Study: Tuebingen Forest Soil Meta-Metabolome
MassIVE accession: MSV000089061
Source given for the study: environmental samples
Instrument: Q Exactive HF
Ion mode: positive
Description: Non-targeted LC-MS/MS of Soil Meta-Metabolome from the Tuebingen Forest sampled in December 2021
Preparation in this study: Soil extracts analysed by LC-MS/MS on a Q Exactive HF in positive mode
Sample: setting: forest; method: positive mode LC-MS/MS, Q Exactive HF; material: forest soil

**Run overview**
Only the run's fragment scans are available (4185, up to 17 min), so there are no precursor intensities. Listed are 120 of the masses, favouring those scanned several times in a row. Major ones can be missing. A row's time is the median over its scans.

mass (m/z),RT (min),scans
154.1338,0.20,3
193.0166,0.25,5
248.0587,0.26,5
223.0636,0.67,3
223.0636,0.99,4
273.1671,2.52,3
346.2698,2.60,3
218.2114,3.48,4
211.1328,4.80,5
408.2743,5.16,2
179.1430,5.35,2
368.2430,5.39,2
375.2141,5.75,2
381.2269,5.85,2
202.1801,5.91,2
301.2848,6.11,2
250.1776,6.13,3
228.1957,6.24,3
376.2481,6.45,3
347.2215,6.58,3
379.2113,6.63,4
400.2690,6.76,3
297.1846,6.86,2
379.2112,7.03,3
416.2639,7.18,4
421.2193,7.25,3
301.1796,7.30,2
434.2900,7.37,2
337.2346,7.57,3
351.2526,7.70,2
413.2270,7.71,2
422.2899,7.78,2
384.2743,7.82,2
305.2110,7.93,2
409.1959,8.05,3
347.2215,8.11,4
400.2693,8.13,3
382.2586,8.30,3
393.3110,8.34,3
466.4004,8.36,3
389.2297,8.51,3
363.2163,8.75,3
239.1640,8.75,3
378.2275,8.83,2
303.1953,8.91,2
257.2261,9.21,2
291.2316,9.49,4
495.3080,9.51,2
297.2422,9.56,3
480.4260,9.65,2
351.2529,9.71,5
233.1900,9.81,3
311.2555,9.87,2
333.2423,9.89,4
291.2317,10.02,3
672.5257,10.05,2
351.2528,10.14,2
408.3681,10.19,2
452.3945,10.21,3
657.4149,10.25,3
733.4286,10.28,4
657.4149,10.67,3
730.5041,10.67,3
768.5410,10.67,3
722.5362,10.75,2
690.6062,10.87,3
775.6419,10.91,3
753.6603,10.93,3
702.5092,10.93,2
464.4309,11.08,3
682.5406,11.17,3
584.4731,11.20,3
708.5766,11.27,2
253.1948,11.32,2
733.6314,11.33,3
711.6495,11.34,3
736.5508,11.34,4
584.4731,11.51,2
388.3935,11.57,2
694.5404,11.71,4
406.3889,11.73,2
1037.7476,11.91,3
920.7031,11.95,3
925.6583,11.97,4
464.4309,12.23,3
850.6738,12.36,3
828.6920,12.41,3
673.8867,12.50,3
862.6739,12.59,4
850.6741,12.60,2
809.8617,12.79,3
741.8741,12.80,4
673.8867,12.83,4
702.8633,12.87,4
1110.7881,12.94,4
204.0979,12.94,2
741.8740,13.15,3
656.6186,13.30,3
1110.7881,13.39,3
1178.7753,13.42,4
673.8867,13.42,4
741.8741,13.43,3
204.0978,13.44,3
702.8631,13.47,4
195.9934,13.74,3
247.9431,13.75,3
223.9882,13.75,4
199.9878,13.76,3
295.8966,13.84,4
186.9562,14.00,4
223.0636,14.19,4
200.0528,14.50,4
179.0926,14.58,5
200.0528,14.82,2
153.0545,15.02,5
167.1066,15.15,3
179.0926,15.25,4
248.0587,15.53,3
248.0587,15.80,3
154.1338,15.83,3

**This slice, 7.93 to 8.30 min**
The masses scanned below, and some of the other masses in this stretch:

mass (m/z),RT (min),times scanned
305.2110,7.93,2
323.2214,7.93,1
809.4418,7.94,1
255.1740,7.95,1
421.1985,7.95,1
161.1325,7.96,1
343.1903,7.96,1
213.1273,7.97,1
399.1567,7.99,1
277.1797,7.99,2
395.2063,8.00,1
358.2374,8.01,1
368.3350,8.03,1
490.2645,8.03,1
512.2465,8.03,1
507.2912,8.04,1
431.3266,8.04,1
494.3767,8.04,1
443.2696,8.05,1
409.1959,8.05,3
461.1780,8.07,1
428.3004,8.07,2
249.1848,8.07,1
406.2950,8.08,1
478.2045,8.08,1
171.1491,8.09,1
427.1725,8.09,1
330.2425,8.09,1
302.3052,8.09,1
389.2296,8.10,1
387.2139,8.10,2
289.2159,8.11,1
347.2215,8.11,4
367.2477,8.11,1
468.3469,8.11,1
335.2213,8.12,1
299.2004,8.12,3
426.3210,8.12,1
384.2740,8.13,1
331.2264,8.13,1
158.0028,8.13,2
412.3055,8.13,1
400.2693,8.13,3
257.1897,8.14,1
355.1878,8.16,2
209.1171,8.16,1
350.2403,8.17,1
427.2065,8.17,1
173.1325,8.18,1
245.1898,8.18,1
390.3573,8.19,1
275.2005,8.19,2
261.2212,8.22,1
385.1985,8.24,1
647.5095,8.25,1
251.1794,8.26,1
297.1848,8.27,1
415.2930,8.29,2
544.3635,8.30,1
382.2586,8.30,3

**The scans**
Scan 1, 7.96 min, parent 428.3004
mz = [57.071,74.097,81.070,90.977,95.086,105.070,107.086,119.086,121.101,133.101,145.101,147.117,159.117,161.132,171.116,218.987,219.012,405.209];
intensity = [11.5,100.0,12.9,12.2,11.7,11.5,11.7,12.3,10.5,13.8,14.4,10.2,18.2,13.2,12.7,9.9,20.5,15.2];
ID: Ion formula probably C23H42NO6+. (p = 0.83).
Assigned peaks: m/z 171.116 C13H15+ | m/z 161.132 C12H17+ | m/z 159.117 C12H15+ | m/z 147.117 C11H15+ | m/z 145.101 C11H13+ | m/z 119.086 C9H11+ | m/z 107.086 C8H11+ | m/z 105.070 C8H9+ | m/z 95.086 C7H11+ | m/z 81.070 C6H9+ | m/z 74.097 C4H12N+ | m/z 57.071 C4H9+

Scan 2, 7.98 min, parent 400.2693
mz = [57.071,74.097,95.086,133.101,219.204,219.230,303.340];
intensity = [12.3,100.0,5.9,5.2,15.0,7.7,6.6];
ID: Ion formula probably C21H38NO6+. (p = 0.51).
Ranked candidates for C21H37NO6 [M+H]+: CCCCNC(=O)C=C(C)C(O)C1OCC(CC=CC(C)C(C)O)C(O)C1O (0.12) | something else (0.88)
Assigned peaks: m/z 95.086 C7H11+ | m/z 74.097 C4H12N+ | m/z 57.071 C4H9+

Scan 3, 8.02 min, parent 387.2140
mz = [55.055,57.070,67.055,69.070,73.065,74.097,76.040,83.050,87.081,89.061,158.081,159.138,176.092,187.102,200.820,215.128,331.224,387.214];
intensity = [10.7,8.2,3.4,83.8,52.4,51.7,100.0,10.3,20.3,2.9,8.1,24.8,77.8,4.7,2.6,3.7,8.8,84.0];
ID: Ion formula probably C21H32NaO5+. A better scan would help confirm this.

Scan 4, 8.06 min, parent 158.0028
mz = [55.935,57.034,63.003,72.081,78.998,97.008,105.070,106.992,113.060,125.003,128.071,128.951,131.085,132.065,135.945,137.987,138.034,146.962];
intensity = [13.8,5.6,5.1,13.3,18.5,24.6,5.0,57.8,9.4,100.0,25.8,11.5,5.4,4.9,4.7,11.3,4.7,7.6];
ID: No formula scored well. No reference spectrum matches.

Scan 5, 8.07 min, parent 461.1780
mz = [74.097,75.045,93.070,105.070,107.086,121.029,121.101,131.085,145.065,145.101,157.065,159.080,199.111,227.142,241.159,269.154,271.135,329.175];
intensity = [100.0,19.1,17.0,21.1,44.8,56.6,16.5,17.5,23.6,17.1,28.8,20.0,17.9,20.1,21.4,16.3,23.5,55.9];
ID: By mass alone: 159.080 C11H11O+, 157.065 C11H9O+, 145.101 C11H13+, 145.065 C10H9O+, 131.085 C10H11+, 107.086 C8H11+, 105.070 C8H9+, 93.070 C7H9+, 74.097 C4H12N+. No formula scored well. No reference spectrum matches.

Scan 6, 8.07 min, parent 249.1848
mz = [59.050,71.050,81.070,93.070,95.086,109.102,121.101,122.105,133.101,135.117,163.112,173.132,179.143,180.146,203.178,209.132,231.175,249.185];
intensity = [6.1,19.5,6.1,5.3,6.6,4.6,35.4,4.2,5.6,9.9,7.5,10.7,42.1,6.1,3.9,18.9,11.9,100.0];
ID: Ion C16H25O2+, likely [M+H]+ of C16H24O2; structure open. (p = 0.89).
Assigned peaks: m/z 249.185 C16H25O2+ (precursor) | m/z 231.175 C16H23O+ | m/z 179.143 C12H19O+ | m/z 173.132 C13H17+ | m/z 163.112 C11H15O+ | m/z 135.117 C10H15+ | m/z 109.102 C8H13+ | m/z 95.086 C7H11+ | m/z 93.070 C7H9+ | m/z 81.070 C6H9+ | m/z 71.050 C4H7O+ | m/z 59.050 C3H7O+

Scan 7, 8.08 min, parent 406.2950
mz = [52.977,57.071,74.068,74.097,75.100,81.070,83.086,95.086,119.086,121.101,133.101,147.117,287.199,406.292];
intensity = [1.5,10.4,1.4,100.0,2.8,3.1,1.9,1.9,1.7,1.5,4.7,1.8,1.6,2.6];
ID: Ion formula probably C24H40NO4+. (p = 0.61).
Assigned peaks: m/z 406.292 C24H40NO4+ (precursor) | m/z 74.097 C4H12N+ | m/z 57.071 C4H9+

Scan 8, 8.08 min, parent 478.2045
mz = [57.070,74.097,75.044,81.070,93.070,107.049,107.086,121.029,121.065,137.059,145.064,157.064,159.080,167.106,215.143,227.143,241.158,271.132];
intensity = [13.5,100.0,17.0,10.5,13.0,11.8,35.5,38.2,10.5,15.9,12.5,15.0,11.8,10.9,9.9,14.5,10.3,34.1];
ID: By mass alone: 159.080 C11H11O+, 121.065 C8H9O+, 107.086 C8H11+, 107.049 C7H7O+, 93.070 C7H9+, 81.070 C6H9+, 75.044 C3H7O2+, 57.070 C4H9+. No formula scored well. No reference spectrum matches.

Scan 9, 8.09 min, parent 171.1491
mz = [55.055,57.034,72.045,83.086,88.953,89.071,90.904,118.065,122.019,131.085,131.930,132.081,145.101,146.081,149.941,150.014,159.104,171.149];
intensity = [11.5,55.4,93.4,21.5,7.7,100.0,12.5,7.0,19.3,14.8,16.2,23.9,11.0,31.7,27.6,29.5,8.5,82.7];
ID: Ion C9H19N2O+, likely [M+H]+ of C9H18N2O; structure open. (p = 0.93).
Assigned peaks: m/z 171.149 C9H19N2O+ (precursor) | m/z 89.071 C3H9N2O+ | m/z 83.086 C6H11+ | m/z 72.045 C3H6NO+ | m/z 57.034 C3H5O+ | m/z 55.055 C4H7+

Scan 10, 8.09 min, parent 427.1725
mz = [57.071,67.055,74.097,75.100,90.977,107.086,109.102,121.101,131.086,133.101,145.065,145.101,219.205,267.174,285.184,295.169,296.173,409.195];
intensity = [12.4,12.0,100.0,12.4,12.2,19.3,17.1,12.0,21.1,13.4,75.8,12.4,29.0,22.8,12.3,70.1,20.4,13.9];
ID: Ion formula probably C22H28NaO7+. Another ion of the same compound would help confirm this. (p = 0.66).
Assigned peaks: m/z 295.169 C20H23O2+ | m/z 267.174 C19H23O+ | m/z 145.101 C11H13+ | m/z 145.065 C10H9O+ | m/z 131.086 C10H11+ | m/z 109.102 C8H13+ | m/z 107.086 C8H11+ | m/z 67.055 C5H7+ | m/z 57.071 C4H9+

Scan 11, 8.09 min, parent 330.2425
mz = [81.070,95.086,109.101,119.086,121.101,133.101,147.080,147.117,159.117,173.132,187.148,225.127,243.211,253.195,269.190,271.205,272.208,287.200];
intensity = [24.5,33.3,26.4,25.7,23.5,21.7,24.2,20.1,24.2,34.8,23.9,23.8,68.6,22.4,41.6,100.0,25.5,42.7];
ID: Ion formula C21H32NO2+; adduct and structure open. (p = 0.94).
Assigned peaks: m/z 287.200 C19H27O2+ | m/z 271.205 C19H27O+ | m/z 269.190 C19H25O+ | m/z 253.195 C19H25+ | m/z 243.211 C18H27+ | m/z 187.148 C14H19+ | m/z 173.132 C13H17+ | m/z 159.117 C12H15+ | m/z 147.117 C11H15+ | m/z 147.080 C10H11O+ | m/z 119.086 C9H11+ | m/z 109.101 C8H13+ | m/z 95.086 C7H11+ | m/z 81.070 C6H9+

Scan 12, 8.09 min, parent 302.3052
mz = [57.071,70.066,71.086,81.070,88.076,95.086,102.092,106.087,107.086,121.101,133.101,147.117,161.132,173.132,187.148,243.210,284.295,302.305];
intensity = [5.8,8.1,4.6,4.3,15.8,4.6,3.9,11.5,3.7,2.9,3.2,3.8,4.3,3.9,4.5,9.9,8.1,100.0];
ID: Ion formula C18H40NO2+; adduct and structure open. (p = 1.00).
Assigned peaks: m/z 302.305 C18H40NO2+ (precursor) | m/z 284.295 C18H38NO+ | m/z 107.086 C8H11+ | m/z 95.086 C7H11+ | m/z 81.070 C6H9+ | m/z 71.086 C5H11+ | m/z 57.071 C4H9+

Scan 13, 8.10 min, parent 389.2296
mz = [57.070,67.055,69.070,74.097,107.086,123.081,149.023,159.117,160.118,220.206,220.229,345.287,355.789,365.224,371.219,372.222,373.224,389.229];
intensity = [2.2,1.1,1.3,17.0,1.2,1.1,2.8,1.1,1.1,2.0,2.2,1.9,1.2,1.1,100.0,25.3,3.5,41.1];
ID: Likely Arbaprostil, CCCCCC(C)(O)C=CC1C(O)CC(=O)C1CC=CCCCC(=O)O (C21H34O5, [M+Na]+). (p = 0.71). Likely class: Fatty Acyls.
Ranked candidates for C21H34O5 [M+Na]+: Arbaprostil, CCCCCC(C)(O)C=CC1C(O)CC(=O)C1CC=CCCCC(=O)O (0.71) | something else (0.29)
Assigned peaks: m/z 389.229 C21H34NaO5+ (precursor) | m/z 371.219 C21H32NaO4+

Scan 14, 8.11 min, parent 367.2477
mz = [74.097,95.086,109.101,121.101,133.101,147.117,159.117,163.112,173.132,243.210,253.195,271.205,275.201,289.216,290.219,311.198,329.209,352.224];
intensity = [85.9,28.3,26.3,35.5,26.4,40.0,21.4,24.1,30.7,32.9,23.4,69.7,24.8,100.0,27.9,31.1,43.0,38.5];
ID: Comes out with scan 13, and the two masses fit one molecule, C21H34O5, as [M+Na]+ there and [M+H]+ here. That would make the ion C21H35O5+.
Assigned peaks: m/z 352.224 C20H32O5+• | m/z 289.216 C19H29O2+ | m/z 275.201 C18H27O2+ | m/z 271.205 C19H27O+ | m/z 253.195 C19H25+ | m/z 243.210 C18H27+ | m/z 173.132 C13H17+ | m/z 163.112 C11H15O+ | m/z 159.117 C12H15+ | m/z 147.117 C11H15+ | m/z 109.101 C8H13+ | m/z 95.086 C7H11+

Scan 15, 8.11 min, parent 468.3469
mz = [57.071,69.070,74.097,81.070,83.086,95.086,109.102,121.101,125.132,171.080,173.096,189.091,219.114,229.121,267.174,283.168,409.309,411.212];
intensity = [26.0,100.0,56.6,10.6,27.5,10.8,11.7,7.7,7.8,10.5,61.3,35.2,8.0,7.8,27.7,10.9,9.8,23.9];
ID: Ion formula C30H46NO3+; adduct and structure open. (p = 0.97).
Assigned peaks: m/z 267.174 C19H23O+ | m/z 189.091 C12H13O2+ | m/z 173.096 C12H13O+ | m/z 171.080 C12H11O+ | m/z 125.132 C9H17+ | m/z 109.102 C8H13+ | m/z 95.086 C7H11+ | m/z 83.086 C6H11+ | m/z 81.070 C6H9+ | m/z 69.070 C5H9+ | m/z 57.071 C4H9+

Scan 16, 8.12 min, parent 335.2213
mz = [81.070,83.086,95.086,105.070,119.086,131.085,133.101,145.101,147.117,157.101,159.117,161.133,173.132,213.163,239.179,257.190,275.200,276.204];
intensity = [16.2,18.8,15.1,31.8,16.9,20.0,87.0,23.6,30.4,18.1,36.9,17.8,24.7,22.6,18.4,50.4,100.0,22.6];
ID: Level 3: related to the [M+H-H2O]+ ion of 5-(4-acetyloxy-3-hydroxy-2,5,5,8a-tetramethyl-3,4,4a,6,7,8-hexahydronaphthalen-1-yl)-3-methylpentanoic acid, CC(=O)OC1C(O)C(C)=C(CCC(C)CC(=O)O)C2(C)CCCC(C)(C)C12, with -C2H4 (-28.0313 Da). Ion formula C20H31O4+. The scaffold is a hypothesis.
Assigned peaks: m/z 275.200 C18H27O2+ | m/z 257.190 C18H25O+ | m/z 213.163 C16H21+ | m/z 173.132 C13H17+ | m/z 161.133 C12H17+ | m/z 159.117 C12H15+ | m/z 157.101 C12H13+ | m/z 147.117 C11H15+ | m/z 145.101 C11H13+ | m/z 131.085 C10H11+ | m/z 119.086 C9H11+ | m/z 105.070 C8H9+ | m/z 95.086 C7H11+ | m/z 83.086 C6H11+ | m/z 81.070 C6H9+

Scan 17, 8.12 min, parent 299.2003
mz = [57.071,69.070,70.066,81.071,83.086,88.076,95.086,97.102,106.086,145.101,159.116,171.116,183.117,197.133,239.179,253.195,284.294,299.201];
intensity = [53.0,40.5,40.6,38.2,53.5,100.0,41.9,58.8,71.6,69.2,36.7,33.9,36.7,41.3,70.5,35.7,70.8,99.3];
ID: Mass differences fit CH2O2 to 253.195, C2H4O2 to 239.179. By mass alone: 145.101 C11H13+, 106.086 C4H12NO2+, 97.102 C7H13+, 95.086 C7H11+, 88.076 C4H10NO+, 83.086 C6H11+, 69.070 C5H9+. No formula scored well. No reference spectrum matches.

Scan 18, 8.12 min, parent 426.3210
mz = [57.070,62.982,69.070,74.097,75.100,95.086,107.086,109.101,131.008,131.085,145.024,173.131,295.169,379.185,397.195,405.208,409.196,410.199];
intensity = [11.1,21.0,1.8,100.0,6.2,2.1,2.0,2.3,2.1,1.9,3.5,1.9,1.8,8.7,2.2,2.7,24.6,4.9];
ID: Ion formula probably C24H44NO5+. (p = 0.65).
Assigned peaks: m/z 74.097 C4H12N+ | m/z 57.070 C4H9+

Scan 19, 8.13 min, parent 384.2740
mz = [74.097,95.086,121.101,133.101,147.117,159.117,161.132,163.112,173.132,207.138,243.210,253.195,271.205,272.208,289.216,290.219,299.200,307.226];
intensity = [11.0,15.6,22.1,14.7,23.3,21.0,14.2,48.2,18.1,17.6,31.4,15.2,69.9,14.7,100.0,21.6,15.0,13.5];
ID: Comes out with scan 13, and the two masses fit one molecule, C21H34O5, as [M+Na]+ there and [M+NH4]+ here. So this ion is probably C21H38NO5+.
Assigned peaks: m/z 307.226 C19H31O3+ | m/z 299.200 C20H27O2+ | m/z 289.216 C19H29O2+ | m/z 271.205 C19H27O+ | m/z 253.195 C19H25+ | m/z 243.210 C18H27+ | m/z 207.138 C13H19O2+ | m/z 173.132 C13H17+ | m/z 163.112 C11H15O+ | m/z 161.132 C12H17+ | m/z 159.117 C12H15+ | m/z 147.117 C11H15+ | m/z 95.086 C7H11+

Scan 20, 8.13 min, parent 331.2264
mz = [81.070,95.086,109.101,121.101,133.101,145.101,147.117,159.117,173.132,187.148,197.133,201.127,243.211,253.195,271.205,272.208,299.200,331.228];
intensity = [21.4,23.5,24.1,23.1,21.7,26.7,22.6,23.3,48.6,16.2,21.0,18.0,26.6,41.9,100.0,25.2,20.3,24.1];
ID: Ion formula C21H31O3+; adduct and structure open. (p = 1.00).
Assigned peaks: m/z 331.228 C21H31O3+ (precursor) | m/z 271.205 C19H27O+ | m/z 253.195 C19H25+ | m/z 243.211 C18H27+ | m/z 201.127 C14H17O+ | m/z 197.133 C15H17+ | m/z 187.148 C14H19+ | m/z 173.132 C13H17+ | m/z 159.117 C12H15+ | m/z 147.117 C11H15+ | m/z 145.101 C11H13+ | m/z 109.101 C8H13+ | m/z 95.086 C7H11+ | m/z 81.070 C6H9+

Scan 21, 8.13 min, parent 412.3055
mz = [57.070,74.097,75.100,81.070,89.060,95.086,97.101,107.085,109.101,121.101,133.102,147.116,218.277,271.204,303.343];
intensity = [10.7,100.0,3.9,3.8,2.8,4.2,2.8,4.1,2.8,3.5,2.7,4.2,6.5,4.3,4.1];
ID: Ion formula probably C23H42NO5+. (p = 0.84).
Assigned peaks: m/z 107.085 C8H11+ | m/z 95.086 C7H11+ | m/z 74.097 C4H12N+ | m/z 57.070 C4H9+

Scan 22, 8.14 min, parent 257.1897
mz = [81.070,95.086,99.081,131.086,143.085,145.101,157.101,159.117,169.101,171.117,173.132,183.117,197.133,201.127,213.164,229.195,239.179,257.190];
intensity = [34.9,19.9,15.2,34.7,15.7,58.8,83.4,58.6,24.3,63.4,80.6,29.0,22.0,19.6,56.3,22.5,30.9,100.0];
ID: Ion formula C18H25O+; adduct and structure open. (p = 1.00).
Assigned peaks: m/z 257.190 C18H25O+ (precursor) | m/z 239.179 C18H23+ | m/z 229.195 C17H25+ | m/z 213.164 C16H21+ | m/z 201.127 C14H17O+ | m/z 197.133 C15H17+ | m/z 183.117 C14H15+ | m/z 173.132 C13H17+ | m/z 171.117 C13H15+ | m/z 169.101 C13H13+ | m/z 159.117 C12H15+ | m/z 157.101 C12H13+ | m/z 145.101 C11H13+ | m/z 143.085 C11H11+ | m/z 131.086 C10H11+ | m/z 99.081 C6H11O+ | m/z 95.086 C7H11+ | m/z 81.070 C6H9+

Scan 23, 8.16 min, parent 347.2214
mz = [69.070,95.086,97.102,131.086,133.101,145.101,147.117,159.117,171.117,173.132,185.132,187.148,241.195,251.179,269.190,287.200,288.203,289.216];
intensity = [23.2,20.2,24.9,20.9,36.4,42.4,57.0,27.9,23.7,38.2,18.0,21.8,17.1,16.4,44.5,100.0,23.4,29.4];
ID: Ion formula C21H31O4+; adduct and structure open. (p = 1.00).
Assigned peaks: m/z 289.216 C19H29O2+ | m/z 287.200 C19H27O2+ | m/z 269.190 C19H25O+ | m/z 251.179 C19H23+ | m/z 241.195 C18H25+ | m/z 187.148 C14H19+ | m/z 185.132 C14H17+ | m/z 173.132 C13H17+ | m/z 171.117 C13H15+ | m/z 159.117 C12H15+ | m/z 147.117 C11H15+ | m/z 145.101 C11H13+ | m/z 131.086 C10H11+ | m/z 97.102 C7H13+ | m/z 95.086 C7H11+ | m/z 69.070 C5H9+

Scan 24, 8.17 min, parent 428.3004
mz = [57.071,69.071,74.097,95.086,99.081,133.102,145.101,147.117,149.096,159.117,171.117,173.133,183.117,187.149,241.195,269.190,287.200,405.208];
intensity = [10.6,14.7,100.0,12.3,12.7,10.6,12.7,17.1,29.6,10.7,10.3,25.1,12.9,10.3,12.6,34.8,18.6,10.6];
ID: Ion formula C23H42NO6+; adduct and structure open. (p = 0.98).
Assigned peaks: m/z 187.149 C14H19+ | m/z 183.117 C14H15+ | m/z 173.133 C13H17+ | m/z 171.117 C13H15+ | m/z 159.117 C12H15+ | m/z 149.096 C10H13O+ | m/z 147.117 C11H15+ | m/z 145.101 C11H13+ | m/z 99.081 C6H11O+ | m/z 95.086 C7H11+ | m/z 69.071 C5H9+ | m/z 57.071 C4H9+

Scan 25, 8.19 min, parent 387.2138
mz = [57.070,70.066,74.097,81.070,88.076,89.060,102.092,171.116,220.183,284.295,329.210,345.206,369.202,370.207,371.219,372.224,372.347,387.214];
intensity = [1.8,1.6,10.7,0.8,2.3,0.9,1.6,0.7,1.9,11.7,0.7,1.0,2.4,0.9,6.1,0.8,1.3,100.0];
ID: By mass alone: 102.092 C5H12NO+, 89.060 C4H9O2+, 88.076 C4H10NO+, 81.070 C6H9+. No formula scored well. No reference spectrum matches.

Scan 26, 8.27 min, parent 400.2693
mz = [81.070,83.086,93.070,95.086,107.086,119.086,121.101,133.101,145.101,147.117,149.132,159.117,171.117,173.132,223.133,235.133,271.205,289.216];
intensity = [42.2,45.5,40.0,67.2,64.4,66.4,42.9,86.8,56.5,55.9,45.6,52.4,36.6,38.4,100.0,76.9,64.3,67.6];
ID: Ion formula C21H38NO6+; adduct and structure open. (p = 0.97).
Assigned peaks: m/z 289.216 C19H29O2+ | m/z 271.205 C19H27O+ | m/z 223.133 C13H19O3+ | m/z 173.132 C13H17+ | m/z 171.117 C13H15+ | m/z 159.117 C12H15+ | m/z 149.132 C11H17+ | m/z 147.117 C11H15+ | m/z 145.101 C11H13+ | m/z 119.086 C9H11+ | m/z 107.086 C8H11+ | m/z 95.086 C7H11+ | m/z 93.070 C7H9+ | m/z 83.086 C6H11+ | m/z 81.070 C6H9+

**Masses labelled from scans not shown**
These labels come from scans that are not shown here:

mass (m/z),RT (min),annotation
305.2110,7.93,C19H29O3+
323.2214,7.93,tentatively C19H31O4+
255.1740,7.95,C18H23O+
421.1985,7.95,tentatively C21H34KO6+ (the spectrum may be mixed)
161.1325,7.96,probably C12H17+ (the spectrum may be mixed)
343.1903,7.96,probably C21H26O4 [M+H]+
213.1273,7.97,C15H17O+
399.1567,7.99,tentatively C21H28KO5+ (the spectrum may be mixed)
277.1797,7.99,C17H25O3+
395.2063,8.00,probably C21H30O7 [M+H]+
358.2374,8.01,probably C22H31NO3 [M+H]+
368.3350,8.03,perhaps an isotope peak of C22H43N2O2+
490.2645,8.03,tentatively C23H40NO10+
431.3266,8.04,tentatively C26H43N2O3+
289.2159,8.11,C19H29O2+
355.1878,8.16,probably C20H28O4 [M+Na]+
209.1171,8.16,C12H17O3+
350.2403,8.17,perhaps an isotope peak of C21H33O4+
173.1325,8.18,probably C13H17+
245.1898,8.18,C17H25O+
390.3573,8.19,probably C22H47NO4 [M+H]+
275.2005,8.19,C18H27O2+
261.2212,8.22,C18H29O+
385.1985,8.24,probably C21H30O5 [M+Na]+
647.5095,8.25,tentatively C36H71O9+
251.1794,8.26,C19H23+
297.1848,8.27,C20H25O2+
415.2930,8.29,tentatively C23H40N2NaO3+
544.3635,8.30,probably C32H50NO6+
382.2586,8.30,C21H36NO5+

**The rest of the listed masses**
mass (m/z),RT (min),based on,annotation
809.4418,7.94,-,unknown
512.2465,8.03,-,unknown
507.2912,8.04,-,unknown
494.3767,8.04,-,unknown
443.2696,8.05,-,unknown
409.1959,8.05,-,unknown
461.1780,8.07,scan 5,unknown
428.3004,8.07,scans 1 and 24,tentatively C23H42NO6+
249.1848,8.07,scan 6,probably C16H24O2 [M+H]+
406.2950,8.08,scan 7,tentatively C24H40NO4+
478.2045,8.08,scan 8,unknown
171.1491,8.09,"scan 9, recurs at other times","probably C9H18N2O [M+H]+ (perhaps background, or a peak's tail)"
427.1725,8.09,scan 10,tentatively C22H28NaO7+
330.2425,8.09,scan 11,C21H32NO2+
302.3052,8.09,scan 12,C18H40NO2+
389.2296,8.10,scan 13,"likely Arbaprostil, C21H34O5 [M+Na]+"
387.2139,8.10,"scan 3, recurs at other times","tentatively C21H32NaO5+ (perhaps background, or a peak's tail)"
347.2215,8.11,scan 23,C21H31O4+
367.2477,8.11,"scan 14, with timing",probably [M+H]+ of the molecule that gives 389.2296 (likely Arbaprostil)
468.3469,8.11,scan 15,C30H46NO3+
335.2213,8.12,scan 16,C20H31O4+
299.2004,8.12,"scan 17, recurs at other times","unknown (perhaps background, or a peak's tail)"
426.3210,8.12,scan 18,tentatively C24H44NO5+
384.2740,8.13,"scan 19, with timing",probably [M+NH4]+ of the molecule that gives 389.2296 (likely Arbaprostil)
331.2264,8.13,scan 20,C21H31O3+
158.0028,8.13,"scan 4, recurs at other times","unknown (perhaps background, or a peak's tail)"
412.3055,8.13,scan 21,tentatively C23H42NO5+
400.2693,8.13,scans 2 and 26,tentatively C21H38NO6+
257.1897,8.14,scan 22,C18H25O+
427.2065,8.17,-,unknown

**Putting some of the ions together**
- At 8.10 min, 3 masses probably come from one molecule, likely Arbaprostil (C21H34O5): 389.2296 [M+Na]+, 367.2477 [M+H]+ and 384.2740 [M+NH4]+.